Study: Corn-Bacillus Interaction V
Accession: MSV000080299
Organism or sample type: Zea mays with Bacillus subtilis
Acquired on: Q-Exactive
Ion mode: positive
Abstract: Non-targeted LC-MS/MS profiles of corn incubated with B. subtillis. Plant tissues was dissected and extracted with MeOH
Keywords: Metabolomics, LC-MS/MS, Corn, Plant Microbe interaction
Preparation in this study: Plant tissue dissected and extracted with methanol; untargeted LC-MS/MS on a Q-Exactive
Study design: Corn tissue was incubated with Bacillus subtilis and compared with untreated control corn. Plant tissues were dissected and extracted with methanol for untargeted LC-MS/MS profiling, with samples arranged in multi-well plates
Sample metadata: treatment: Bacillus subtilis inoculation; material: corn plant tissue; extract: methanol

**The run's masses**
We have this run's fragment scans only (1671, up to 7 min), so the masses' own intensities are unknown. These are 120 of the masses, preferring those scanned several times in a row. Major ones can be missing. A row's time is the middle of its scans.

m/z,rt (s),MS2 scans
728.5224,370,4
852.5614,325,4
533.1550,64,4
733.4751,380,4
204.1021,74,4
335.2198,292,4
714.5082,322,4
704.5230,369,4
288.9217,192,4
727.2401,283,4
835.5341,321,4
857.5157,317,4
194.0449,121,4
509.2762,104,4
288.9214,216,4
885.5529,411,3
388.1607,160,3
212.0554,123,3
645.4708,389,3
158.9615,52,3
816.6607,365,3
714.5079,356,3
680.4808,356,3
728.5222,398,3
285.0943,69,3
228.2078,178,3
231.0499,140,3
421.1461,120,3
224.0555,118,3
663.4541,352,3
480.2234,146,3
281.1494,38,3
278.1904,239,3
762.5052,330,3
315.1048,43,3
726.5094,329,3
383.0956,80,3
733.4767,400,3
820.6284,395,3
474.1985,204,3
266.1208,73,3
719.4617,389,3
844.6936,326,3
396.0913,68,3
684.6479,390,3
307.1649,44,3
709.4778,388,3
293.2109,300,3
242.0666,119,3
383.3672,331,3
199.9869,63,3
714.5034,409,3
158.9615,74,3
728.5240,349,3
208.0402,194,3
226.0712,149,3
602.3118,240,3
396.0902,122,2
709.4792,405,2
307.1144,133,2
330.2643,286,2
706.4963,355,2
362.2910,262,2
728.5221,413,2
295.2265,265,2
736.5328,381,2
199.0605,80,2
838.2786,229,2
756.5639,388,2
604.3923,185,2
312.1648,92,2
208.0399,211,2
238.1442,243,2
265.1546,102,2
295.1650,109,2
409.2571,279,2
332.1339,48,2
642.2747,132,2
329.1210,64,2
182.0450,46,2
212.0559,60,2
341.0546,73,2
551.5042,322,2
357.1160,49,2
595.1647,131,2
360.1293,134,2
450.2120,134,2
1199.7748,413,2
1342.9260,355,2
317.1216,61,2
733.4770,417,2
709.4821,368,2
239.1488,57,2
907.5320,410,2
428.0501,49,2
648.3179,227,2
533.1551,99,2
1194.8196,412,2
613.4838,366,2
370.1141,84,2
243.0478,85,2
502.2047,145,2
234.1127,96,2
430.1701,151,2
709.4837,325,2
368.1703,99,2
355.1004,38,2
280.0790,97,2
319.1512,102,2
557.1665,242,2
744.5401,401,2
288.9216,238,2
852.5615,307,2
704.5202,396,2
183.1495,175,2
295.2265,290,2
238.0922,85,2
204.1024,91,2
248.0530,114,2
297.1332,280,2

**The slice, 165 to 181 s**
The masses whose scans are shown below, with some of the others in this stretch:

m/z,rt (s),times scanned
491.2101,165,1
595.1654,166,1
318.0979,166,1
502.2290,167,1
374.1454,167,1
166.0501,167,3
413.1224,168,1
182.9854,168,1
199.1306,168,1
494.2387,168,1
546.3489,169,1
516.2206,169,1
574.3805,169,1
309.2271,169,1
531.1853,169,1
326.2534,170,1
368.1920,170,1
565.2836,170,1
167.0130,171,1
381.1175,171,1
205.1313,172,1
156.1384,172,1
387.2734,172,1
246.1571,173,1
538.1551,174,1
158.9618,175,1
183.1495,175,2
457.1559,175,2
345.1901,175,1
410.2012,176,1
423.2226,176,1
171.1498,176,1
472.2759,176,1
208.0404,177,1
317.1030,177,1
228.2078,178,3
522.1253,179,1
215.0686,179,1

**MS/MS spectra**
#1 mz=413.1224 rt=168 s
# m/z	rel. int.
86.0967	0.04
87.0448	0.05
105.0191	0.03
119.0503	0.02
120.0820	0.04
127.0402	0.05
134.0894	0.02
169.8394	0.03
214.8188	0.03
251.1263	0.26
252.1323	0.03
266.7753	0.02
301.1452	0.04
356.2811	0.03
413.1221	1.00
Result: By mass alone: 105.0191 C3H5O4+, 87.0448 C4H7O2+, 86.0967 C5H12N+. Formula: undetermined. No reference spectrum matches.

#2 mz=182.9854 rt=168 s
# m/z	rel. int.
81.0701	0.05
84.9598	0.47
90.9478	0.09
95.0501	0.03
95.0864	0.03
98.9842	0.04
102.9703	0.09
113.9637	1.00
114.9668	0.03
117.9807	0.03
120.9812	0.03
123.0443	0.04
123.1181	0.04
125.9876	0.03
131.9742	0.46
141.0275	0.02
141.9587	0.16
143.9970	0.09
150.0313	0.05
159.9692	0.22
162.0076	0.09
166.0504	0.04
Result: Likely inorganic or metal-containing ion.

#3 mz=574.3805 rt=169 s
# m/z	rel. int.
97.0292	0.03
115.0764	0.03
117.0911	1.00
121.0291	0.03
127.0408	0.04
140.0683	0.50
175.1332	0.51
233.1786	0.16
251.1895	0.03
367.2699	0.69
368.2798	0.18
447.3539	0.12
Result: Tentative composition C26H56NO12+. Another ion of the same compound would help confirm this.
Annotated peaks: 367.2699: C18H39O7+ | 233.1786: C15H23NO+• | 175.1332: C9H19O3+ | 117.0911: C6H13O2+

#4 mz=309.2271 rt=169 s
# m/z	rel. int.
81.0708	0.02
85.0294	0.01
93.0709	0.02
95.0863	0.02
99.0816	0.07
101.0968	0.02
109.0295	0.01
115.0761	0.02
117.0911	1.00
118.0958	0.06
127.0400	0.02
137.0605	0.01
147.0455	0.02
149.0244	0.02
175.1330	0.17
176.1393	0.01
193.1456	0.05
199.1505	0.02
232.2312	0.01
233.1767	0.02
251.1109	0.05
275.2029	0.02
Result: Likely formula C15H32O6 ([M+H]+, ion C15H33O6+). Likely class: Organooxygen compounds. A better scan would help confirm this.
Annotated peaks: 175.1330: C9H19O3+ | 117.0911: C6H13O2+
Chance of each structure for C15H32O6 [M+H]+: PPG (5), CC(O)COC(C)COC(C)COC(C)COC(C)CO, p=0.20 | OCCCOCCCOCCCOCCCOCCCO, p=0.07 | CC(O)COCC(C)OC(C)COCC(C)OC(C)CO, p=0.03 | none of these, p=0.70

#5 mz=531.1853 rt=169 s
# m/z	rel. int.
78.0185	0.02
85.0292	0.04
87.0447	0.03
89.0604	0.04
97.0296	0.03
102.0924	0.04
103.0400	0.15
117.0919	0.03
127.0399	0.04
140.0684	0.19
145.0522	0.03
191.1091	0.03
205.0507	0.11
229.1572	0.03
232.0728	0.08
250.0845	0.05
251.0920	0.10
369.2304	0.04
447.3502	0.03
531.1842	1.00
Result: By mass alone: 127.0399 C6H7O3+, 117.0919 C6H13O2+, 89.0604 C4H9O2+, 87.0447 C4H7O2+, 85.0292 C4H5O2+. Formula: undetermined. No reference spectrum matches.

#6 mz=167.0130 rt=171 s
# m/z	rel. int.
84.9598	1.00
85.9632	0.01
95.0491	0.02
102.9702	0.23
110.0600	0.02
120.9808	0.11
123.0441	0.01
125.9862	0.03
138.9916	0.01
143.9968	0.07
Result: Likely inorganic or metal-containing ion.

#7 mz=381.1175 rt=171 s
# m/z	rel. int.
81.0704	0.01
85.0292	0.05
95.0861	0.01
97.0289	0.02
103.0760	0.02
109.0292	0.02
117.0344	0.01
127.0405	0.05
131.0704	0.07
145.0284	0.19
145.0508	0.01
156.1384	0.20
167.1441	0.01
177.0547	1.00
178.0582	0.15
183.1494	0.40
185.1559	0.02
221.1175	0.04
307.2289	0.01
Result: Tentative composition C18H21O9+.
Annotated peaks: 177.0547: C10H9O3+ | 145.0284: C9H5O2+ | 131.0704: C6H11O3+ | 85.0292: C4H5O2+

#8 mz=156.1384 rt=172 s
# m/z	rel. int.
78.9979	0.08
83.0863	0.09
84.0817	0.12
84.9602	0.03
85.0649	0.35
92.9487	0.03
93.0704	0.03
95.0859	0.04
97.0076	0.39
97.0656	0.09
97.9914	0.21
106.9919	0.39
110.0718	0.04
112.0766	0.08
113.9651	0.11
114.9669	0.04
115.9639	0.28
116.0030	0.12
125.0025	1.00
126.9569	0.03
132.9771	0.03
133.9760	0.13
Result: Tentative composition C9H18NO+. Possibly formed in the source. Some main peaks are unassigned, so the spectrum may be mixed.

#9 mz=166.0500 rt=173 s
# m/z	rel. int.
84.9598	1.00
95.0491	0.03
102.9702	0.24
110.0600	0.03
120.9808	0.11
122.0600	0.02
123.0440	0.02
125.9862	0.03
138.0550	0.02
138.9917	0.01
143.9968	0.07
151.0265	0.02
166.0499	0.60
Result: Reads as calcium adduct ion (CaC2H12N3O3+).

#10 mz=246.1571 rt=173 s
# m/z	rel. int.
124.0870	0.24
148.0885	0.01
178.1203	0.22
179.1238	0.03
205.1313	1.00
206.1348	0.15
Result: Tentative composition C12H21N3NaO+. Another ion of the same compound would help confirm this.
Annotated peaks: 205.1313: C10H18N2NaO+ (loss of C2H3N) | 178.1203: C9H17NNaO+ (loss of C3H4N2) | 124.0870: C6H10N3+

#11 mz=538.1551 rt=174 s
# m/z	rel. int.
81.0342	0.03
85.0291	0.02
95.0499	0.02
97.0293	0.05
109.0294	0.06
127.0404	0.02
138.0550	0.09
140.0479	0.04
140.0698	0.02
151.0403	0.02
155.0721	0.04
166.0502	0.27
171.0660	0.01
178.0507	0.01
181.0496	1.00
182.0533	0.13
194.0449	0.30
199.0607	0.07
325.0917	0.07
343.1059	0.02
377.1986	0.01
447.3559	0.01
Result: Likely formula C24H27NO13 ([M+H]+, ion C24H28NO13+).
Annotated peaks: 325.0917: C15H17O8+ | 199.0607: C9H11O5+ | 194.0449: C9H8NO4+ | 181.0496: C9H9O4+ | 166.0502: C8H8NO3+ | 138.0550: C7H8NO2+ | 109.0294: C6H5O2+ | 97.0293: C5H5O2+

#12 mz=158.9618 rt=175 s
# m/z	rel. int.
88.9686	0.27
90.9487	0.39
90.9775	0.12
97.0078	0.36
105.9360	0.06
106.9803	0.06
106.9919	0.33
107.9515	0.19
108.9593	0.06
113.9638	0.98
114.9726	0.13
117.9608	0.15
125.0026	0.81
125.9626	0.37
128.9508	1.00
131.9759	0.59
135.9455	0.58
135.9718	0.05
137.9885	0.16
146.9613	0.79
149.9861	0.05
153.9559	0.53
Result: Likely salt cluster ion.

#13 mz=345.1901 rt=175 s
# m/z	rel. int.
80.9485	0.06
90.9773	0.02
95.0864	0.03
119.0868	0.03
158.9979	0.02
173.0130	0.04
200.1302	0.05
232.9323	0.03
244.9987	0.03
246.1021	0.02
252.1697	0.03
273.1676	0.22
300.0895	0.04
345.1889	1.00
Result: Ion formula C15H30NaO7+; adduct and structure open. A better scan would help confirm this.

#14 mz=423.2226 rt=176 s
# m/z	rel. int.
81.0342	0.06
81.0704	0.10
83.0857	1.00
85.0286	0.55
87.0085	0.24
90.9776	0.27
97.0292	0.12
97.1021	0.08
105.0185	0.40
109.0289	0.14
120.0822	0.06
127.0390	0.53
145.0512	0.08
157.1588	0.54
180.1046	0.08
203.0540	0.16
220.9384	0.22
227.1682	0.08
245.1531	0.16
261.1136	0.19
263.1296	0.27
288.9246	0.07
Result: Tentative composition C19H35O10+. Another ion of the same compound would help confirm this.
Annotated peaks: 245.1531: C16H21O2+ | 157.1588: C10H21O+ | 127.0390: C6H7O3+ | 109.0289: C6H5O2+ | 105.0185: C3H5O4+ | 97.1021: C7H13+ | 97.0292: C5H5O2+ | 87.0085: C3H3O3+ | 85.0286: C4H5O2+ | 83.0857: C6H11+ | 81.0704: C6H9+ | 81.0342: C5H5O+

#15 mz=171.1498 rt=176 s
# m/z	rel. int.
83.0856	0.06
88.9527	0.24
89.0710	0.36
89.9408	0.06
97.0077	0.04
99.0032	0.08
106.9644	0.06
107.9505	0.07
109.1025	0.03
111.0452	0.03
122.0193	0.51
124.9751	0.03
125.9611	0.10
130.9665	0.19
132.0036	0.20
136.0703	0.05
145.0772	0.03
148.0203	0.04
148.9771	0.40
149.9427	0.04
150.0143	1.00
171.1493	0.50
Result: Tentative composition C9H19N2O+. The call may need more than this one scan. Some main peaks are unassigned, so the spectrum may be mixed.

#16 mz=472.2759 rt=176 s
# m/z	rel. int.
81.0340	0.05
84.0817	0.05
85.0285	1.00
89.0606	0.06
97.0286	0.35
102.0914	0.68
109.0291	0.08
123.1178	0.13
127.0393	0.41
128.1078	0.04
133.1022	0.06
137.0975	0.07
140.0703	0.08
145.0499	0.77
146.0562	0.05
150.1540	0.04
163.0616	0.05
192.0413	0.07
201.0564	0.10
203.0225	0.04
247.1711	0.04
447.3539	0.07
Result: Tentative composition C20H42NO11+.
Annotated peaks: 145.0499: C6H9O4+ | 133.1022: C10H13+ | 127.0393: C6H7O3+ | 123.1178: C9H15+ | 109.0291: C6H5O2+ | 97.0286: C5H5O2+ | 89.0606: C4H9O2+ | 85.0285: C4H5O2+ | 81.0340: C5H5O+

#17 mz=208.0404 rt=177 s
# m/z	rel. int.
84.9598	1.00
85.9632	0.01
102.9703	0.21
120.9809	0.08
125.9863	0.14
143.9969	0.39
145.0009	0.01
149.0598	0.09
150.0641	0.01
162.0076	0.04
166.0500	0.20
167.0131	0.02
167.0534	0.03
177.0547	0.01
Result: Reads as calcium adduct ion (CaC7H10N3O2+).

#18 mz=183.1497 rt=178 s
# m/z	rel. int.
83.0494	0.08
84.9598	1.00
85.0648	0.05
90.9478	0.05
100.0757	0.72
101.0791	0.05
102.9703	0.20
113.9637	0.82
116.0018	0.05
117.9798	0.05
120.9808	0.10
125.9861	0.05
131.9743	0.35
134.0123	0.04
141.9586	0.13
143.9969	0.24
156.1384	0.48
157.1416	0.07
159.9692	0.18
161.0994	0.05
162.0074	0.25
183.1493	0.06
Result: Ion formula C10H19N2O+; adduct and structure open. A better scan would help confirm this. Some main peaks are unassigned, so the spectrum may be mixed.

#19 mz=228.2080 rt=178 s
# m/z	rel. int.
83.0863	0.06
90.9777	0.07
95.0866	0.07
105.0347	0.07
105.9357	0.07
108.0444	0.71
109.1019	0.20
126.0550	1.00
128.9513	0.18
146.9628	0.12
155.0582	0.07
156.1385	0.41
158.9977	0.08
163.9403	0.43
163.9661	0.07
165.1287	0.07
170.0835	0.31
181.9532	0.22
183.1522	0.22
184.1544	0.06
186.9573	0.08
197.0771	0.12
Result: Tentative composition C12H26N3O+. A better scan would help confirm this.

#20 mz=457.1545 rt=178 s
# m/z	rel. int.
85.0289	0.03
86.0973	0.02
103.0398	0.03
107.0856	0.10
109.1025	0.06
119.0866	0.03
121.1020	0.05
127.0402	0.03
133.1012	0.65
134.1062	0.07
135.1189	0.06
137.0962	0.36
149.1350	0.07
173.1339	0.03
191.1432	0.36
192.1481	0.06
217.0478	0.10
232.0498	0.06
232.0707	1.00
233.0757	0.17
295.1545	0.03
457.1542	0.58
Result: By mass alone: 137.0962 C9H13O+, 133.1012 C10H13+, 107.0856 C8H11+. Formula: undetermined. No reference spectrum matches.

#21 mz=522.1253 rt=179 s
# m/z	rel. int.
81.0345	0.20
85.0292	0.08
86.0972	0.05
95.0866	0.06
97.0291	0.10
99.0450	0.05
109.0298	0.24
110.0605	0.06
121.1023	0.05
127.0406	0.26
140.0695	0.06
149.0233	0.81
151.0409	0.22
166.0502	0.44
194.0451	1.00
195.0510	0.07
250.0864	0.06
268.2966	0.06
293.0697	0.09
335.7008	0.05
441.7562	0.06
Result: Likely formula C23H23NO13 ([M+H]+, ion C23H24NO13+).
Annotated peaks: 250.0864: C16H12NO2+ | 194.0451: C9H8NO4+ | 166.0502: C8H8NO3+ | 149.0233: C8H5O3+ | 121.1023: C9H13+ | 110.0605: C6H8NO+ | 99.0450: C5H7O2+ | 97.0291: C5H5O2+ | 86.0972: C5H12N+ | 85.0292: C4H5O2+ | 81.0345: C5H5O+

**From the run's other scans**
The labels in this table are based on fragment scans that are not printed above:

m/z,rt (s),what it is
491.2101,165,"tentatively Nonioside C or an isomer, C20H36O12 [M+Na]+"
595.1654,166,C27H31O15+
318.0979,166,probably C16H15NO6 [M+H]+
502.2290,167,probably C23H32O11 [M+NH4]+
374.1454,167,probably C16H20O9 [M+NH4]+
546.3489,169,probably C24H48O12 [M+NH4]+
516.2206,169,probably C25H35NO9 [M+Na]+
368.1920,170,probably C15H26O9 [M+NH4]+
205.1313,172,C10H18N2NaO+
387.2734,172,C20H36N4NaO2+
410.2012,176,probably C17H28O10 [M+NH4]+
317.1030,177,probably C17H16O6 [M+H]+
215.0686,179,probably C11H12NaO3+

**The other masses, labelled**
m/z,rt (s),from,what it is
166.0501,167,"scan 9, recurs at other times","probably a calcium adduct ion (perhaps background, or a peak's tail)"
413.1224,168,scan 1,unknown
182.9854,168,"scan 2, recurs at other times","probably an inorganic or metal-containing ion (perhaps background, or a peak's tail)"
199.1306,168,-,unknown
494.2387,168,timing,probably [M+H]+ of the molecule that gives 516.2206 (C25H35NO9)
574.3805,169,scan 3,tentatively C26H56NO12+
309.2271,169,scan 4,probably C15H32O6 [M+H]+
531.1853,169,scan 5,unknown
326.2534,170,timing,probably [M+NH4]+ of the molecule that gives 309.2271 (C15H32O6)
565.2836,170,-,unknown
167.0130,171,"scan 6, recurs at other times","probably an inorganic or metal-containing ion (perhaps background, or a peak's tail)"
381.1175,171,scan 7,tentatively C18H21O9+
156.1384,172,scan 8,tentatively C9H18NO+ (the spectrum may be mixed)
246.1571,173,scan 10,tentatively C12H21N3NaO+
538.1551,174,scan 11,probably C24H27NO13 [M+H]+
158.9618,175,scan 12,probably a salt cluster ion
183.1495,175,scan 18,probably C10H19N2O+ (the spectrum may be mixed)
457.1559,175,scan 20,unknown
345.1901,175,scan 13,probably C15H30NaO7+
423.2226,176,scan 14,tentatively C19H35O10+
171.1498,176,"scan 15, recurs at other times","tentatively C9H19N2O+ (the spectrum may be mixed) (perhaps background, or a peak's tail)"
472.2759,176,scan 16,tentatively C20H42NO11+
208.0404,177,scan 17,probably a calcium adduct ion
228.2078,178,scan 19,tentatively C12H26N3O+
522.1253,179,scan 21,probably C23H23NO13 [M+H]+

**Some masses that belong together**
- At 169 s, 2 masses probably come from one molecule, C25H35NO9: 516.2206 [M+Na]+ and 494.2387 [M+H]+.
- At 169 s, 2 masses probably come from one molecule, C15H32O6: 309.2271 [M+H]+ and 326.2534 [M+NH4]+.